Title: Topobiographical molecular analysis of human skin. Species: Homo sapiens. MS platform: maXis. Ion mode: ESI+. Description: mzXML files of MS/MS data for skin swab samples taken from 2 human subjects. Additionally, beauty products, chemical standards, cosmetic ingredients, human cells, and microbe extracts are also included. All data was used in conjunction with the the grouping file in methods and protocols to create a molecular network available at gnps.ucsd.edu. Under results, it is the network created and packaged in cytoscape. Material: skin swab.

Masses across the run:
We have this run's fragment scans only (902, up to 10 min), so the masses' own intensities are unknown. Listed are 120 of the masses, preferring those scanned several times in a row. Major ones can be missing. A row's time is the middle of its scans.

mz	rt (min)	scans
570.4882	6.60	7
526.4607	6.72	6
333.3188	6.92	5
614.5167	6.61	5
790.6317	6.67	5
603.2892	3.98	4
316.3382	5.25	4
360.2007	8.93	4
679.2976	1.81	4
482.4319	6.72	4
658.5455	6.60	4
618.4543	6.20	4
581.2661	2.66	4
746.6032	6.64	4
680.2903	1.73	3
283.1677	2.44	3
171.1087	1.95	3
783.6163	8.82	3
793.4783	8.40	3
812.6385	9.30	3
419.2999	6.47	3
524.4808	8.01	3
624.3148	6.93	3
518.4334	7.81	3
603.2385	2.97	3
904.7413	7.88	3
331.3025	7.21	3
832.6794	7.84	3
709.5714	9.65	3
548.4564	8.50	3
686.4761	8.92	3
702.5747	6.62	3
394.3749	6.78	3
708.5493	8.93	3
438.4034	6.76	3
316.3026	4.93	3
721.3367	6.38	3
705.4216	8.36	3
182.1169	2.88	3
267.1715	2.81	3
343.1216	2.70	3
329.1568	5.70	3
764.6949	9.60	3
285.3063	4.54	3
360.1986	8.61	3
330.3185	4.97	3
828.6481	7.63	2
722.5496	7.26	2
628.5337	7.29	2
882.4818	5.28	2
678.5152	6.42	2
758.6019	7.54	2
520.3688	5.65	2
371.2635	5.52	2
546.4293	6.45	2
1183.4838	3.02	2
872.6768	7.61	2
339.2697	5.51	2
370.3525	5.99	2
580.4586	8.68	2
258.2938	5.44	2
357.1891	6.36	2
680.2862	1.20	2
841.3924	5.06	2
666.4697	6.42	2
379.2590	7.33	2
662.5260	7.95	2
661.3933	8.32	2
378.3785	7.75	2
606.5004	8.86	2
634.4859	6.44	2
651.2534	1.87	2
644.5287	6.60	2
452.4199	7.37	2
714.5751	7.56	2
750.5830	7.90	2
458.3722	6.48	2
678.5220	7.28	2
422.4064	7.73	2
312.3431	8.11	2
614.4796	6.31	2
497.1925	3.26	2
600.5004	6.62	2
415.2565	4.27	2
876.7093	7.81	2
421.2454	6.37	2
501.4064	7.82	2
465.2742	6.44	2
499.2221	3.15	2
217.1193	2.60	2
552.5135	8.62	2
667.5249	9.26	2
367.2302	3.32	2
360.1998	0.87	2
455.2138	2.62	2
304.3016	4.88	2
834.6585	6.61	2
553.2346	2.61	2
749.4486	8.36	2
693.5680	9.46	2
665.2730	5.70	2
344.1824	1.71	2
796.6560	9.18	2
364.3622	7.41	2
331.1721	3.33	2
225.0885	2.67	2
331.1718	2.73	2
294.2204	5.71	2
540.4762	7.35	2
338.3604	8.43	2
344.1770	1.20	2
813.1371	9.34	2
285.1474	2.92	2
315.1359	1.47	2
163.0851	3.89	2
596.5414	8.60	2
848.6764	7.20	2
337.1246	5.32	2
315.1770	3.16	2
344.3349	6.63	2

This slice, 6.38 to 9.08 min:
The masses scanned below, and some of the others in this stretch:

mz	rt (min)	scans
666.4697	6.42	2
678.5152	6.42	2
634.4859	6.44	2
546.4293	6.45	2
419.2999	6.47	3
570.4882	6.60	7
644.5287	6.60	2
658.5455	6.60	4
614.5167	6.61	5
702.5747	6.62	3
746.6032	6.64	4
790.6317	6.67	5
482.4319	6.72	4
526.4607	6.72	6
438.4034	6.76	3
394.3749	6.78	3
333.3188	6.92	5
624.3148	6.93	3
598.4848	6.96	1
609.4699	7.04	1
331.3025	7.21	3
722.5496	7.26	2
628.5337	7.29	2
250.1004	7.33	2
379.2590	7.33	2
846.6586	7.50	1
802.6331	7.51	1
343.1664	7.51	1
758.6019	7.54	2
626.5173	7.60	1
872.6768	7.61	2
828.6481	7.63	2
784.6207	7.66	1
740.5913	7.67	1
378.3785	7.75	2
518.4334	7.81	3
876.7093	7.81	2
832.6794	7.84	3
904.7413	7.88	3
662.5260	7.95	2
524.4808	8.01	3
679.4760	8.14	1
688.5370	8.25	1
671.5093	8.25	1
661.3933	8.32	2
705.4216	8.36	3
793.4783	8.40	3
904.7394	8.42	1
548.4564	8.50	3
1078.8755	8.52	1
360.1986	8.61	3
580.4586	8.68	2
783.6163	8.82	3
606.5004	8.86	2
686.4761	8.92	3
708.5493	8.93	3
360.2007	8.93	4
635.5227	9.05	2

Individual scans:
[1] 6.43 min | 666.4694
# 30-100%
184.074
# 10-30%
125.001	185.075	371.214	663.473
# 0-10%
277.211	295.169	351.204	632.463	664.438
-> Fragment formulas: 371.214 C16H36O7P+, 351.204 C20H32O3P+, 295.169 C20H23O2+. Likely the lipid PC 26:0;O (C34H69NO9P, [M]+). Confidence 0.75.

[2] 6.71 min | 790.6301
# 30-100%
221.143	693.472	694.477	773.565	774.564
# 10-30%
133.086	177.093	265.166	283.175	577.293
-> Tentative composition C44H89NO8P+. A better scan would help confirm this.

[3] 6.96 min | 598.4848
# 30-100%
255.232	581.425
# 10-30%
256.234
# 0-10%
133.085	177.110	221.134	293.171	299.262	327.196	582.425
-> Tentative composition C31H68NO9+. Confidence 0.61.
Possible structures for C31H64O9 [M+NH4]+ (probability): CCCCCCCCCCCCCOCCOCCOCCOCCOCCOCCOCCOCCOCC: 0.36 | CCCCCCCCCCCCCCCOCCOCCOCCOCCOCCOCCOCCOCCO: 0.07 | none of these: 0.57

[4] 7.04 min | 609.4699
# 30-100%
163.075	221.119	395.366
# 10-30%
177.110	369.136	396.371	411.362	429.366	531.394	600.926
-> [M+Na]+ of C34H66O7; a weak lead is C=CCCCCCCCCCOCCOCCOCCOCCOCCOCCOCCCCCCCCCC=C or something close to it. Another ion of the same compound would help confirm this. Confidence 0.51.

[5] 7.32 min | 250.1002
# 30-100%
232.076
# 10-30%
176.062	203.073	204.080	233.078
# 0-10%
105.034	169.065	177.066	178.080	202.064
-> Reads as metal adduct ion. Confidence 0.75.

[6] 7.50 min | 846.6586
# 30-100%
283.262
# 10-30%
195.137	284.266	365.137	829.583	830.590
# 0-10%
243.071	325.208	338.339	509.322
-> Tentative composition C43H92NO14+. A better scan would help confirm this. Confidence 0.58.
Possible structures for C43H88O14 [M+NH4]+ (probability): CCCCOC(C)COC(C)COC(C)COC(C)COC(C)COC(C)COC(C)COC(C)COC(C)COC(C)COC(C)COC(C)COC(C)CO: 0.14 | CCCCOCC(C)OCC(C)OCC(C)OCC(C)OCC(C)OCC(C)OCC(C)OCC(C)OCC(C)OCC(C)OCC(C)OCC(C)OCC(C)O (in silico): 0.05 | none of these: 0.81

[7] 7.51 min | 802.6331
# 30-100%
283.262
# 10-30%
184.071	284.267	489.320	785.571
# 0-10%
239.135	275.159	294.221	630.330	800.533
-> Tentatively the lipid PC 37:1 (C45H88NO8P, [M+H]+). Confidence 0.58.

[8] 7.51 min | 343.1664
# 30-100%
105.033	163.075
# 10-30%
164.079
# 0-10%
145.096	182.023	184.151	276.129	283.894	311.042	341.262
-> Tentative composition C19H23N2O4+. A better scan would help confirm this. Confidence 0.65.

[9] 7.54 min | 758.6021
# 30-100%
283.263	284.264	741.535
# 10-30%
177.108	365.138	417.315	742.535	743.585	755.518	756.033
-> Tentative composition C43H85NO7P+. A better scan would help confirm this.

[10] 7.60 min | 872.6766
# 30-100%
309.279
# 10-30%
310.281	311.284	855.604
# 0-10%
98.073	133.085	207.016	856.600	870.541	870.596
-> Tentative composition C49H95NO9P+. Another ion of the same compound would help confirm this. Confidence 0.55.

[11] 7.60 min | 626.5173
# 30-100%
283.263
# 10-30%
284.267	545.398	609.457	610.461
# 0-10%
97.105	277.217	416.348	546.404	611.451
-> Assigned product ions: 283.263 C18H35O2+, 277.217 C18H29O2+. Tentative composition C33H72NO9+. Confidence 0.68.
Possible structures for C33H68O9 [M+NH4]+ (probability): CCCCCCCCCCCCCCCCCOCCOCCOCCOCCOCCOCCOCCOCCO: 0.25 | CCCCCCCCCCCCCCCCOCCOCCOCCOCCOCCOCCOCCOCCOC: 0.03 | none of these: 0.72

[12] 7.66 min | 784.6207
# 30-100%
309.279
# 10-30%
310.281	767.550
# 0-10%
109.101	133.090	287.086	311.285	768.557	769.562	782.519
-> Tentatively the lipid PE 40:1 (C45H88NO8P, [M+H-H2O]+). Confidence 0.58.

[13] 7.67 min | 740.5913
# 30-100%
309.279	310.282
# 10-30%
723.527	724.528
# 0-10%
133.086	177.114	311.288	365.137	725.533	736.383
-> Tentative composition C43H83NO6P+. Another ion of the same compound would help confirm this. Confidence 0.57.

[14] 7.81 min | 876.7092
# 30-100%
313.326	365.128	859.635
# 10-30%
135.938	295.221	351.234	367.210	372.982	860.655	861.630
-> Tentative composition C56H94NO6+. A better scan would help confirm this.

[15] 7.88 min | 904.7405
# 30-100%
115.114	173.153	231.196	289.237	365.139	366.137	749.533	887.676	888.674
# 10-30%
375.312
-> Assigned product ions: 289.237 C16H33O4+, 231.196 C13H27O3+, 173.153 C10H21O2+. Tentative composition C58H98NO6+.

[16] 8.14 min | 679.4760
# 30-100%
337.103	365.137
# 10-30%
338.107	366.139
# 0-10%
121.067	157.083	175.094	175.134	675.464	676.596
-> Tentative composition C37H68NaO9+. Another ion of the same compound would help confirm this.

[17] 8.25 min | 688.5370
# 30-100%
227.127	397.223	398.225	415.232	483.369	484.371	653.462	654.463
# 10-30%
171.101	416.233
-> Tentative composition C38H74NO9+. Much of the strong signal is not assigned to this ion.

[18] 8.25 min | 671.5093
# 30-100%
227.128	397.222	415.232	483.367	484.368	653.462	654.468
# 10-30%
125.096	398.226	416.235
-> Tentative composition C38H71O9+. Confidence 0.54.

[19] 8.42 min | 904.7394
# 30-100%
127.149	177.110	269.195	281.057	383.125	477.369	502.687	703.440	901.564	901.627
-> Tentative composition C58H98NO6+.

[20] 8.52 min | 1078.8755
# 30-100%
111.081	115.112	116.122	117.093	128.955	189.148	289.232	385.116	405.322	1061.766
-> Tentative composition C71H116NO6+. A better scan would help confirm this. Confidence 0.74.

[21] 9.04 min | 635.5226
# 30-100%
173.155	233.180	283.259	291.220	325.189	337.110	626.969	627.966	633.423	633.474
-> Tentative composition C39H71O6+. A better scan would help confirm this.

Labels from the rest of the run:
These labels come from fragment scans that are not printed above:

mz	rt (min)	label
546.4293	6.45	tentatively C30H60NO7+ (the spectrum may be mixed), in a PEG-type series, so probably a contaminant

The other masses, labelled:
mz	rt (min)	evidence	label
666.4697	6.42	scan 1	likely PC 26:0;O, C34H69NO9P [M]+
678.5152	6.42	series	probably an ethoxylated polymer, one of a series with steps of C2H4O
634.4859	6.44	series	probably an ethoxylated polymer, one of a series with steps of C2H4O
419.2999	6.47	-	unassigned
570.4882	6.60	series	probably an ethoxylated polymer, one of a series with steps of C2H4O
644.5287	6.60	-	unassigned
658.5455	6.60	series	probably an ethoxylated polymer, one of a series with steps of C2H4O
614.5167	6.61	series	probably an ethoxylated polymer, one of a series with steps of C2H4O
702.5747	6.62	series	probably an ethoxylated polymer, one of a series with steps of C2H4O
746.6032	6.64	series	probably an ethoxylated polymer, one of a series with steps of C2H4O
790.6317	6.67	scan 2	tentatively C44H89NO8P+, in a PEG-type series, so probably a contaminant
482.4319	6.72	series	probably an ethoxylated polymer, one of a series with steps of C2H4O
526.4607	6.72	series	probably an ethoxylated polymer, one of a series with steps of C2H4O
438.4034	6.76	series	probably an ethoxylated polymer, one of a series with steps of C2H4O
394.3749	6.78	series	probably an ethoxylated polymer, one of a series with steps of C2H4O
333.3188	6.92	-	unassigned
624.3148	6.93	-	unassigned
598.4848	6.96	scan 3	tentatively C31H68NO9+
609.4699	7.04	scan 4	tentatively C=CCCCCCCCCCOCCOCCOCCOCCOCCOCCOCCCCCCCCCC=C or an isomer, C34H66O7 [M+Na]+, usually a lab contaminant
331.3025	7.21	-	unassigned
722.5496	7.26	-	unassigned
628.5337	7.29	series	probably an ethoxylated polymer, one of a series with steps of C2H4O
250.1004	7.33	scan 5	probably a metal adduct ion
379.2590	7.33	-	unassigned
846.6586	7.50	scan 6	tentatively C43H92NO14+
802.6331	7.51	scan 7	tentatively PC 37:1, C45H88NO8P [M+H]+
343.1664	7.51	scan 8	tentatively C19H23N2O4+
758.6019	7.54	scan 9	tentatively C43H85NO7P+
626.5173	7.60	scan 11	tentatively C33H72NO9+
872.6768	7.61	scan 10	tentatively C49H95NO9P+, in a PEG-type series, so probably a contaminant
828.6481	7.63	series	probably an ethoxylated polymer, one of a series with steps of C2H4O
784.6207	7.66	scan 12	tentatively PE 40:1, C45H88NO8P [M+H-H2O]+, though it lies in a PEG-type series
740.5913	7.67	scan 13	tentatively C43H83NO6P+, in a PEG-type series, so probably a contaminant
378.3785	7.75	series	probably an ethoxylated polymer, one of a series with steps of C2H4O
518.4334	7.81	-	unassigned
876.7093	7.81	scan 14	tentatively C56H94NO6+
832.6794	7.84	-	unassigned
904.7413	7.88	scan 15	tentatively C58H98NO6+
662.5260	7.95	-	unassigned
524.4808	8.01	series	probably an ethoxylated polymer, one of a series with steps of C2H4O
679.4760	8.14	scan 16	tentatively C37H68NaO9+
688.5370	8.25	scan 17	tentatively C38H74NO9+ (the spectrum may be mixed)
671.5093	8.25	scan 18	tentatively C38H71O9+
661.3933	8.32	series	probably an ethoxylated polymer, one of a series with steps of C2H4O
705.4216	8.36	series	probably an ethoxylated polymer, one of a series with steps of C2H4O
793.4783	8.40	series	probably an ethoxylated polymer, one of a series with steps of C2H4O
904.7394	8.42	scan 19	tentatively C58H98NO6+
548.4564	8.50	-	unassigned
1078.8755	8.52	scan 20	tentatively C71H116NO6+
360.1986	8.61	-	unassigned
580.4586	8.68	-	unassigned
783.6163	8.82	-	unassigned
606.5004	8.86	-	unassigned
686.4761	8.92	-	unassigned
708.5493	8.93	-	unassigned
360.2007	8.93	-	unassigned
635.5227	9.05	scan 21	tentatively C39H71O6+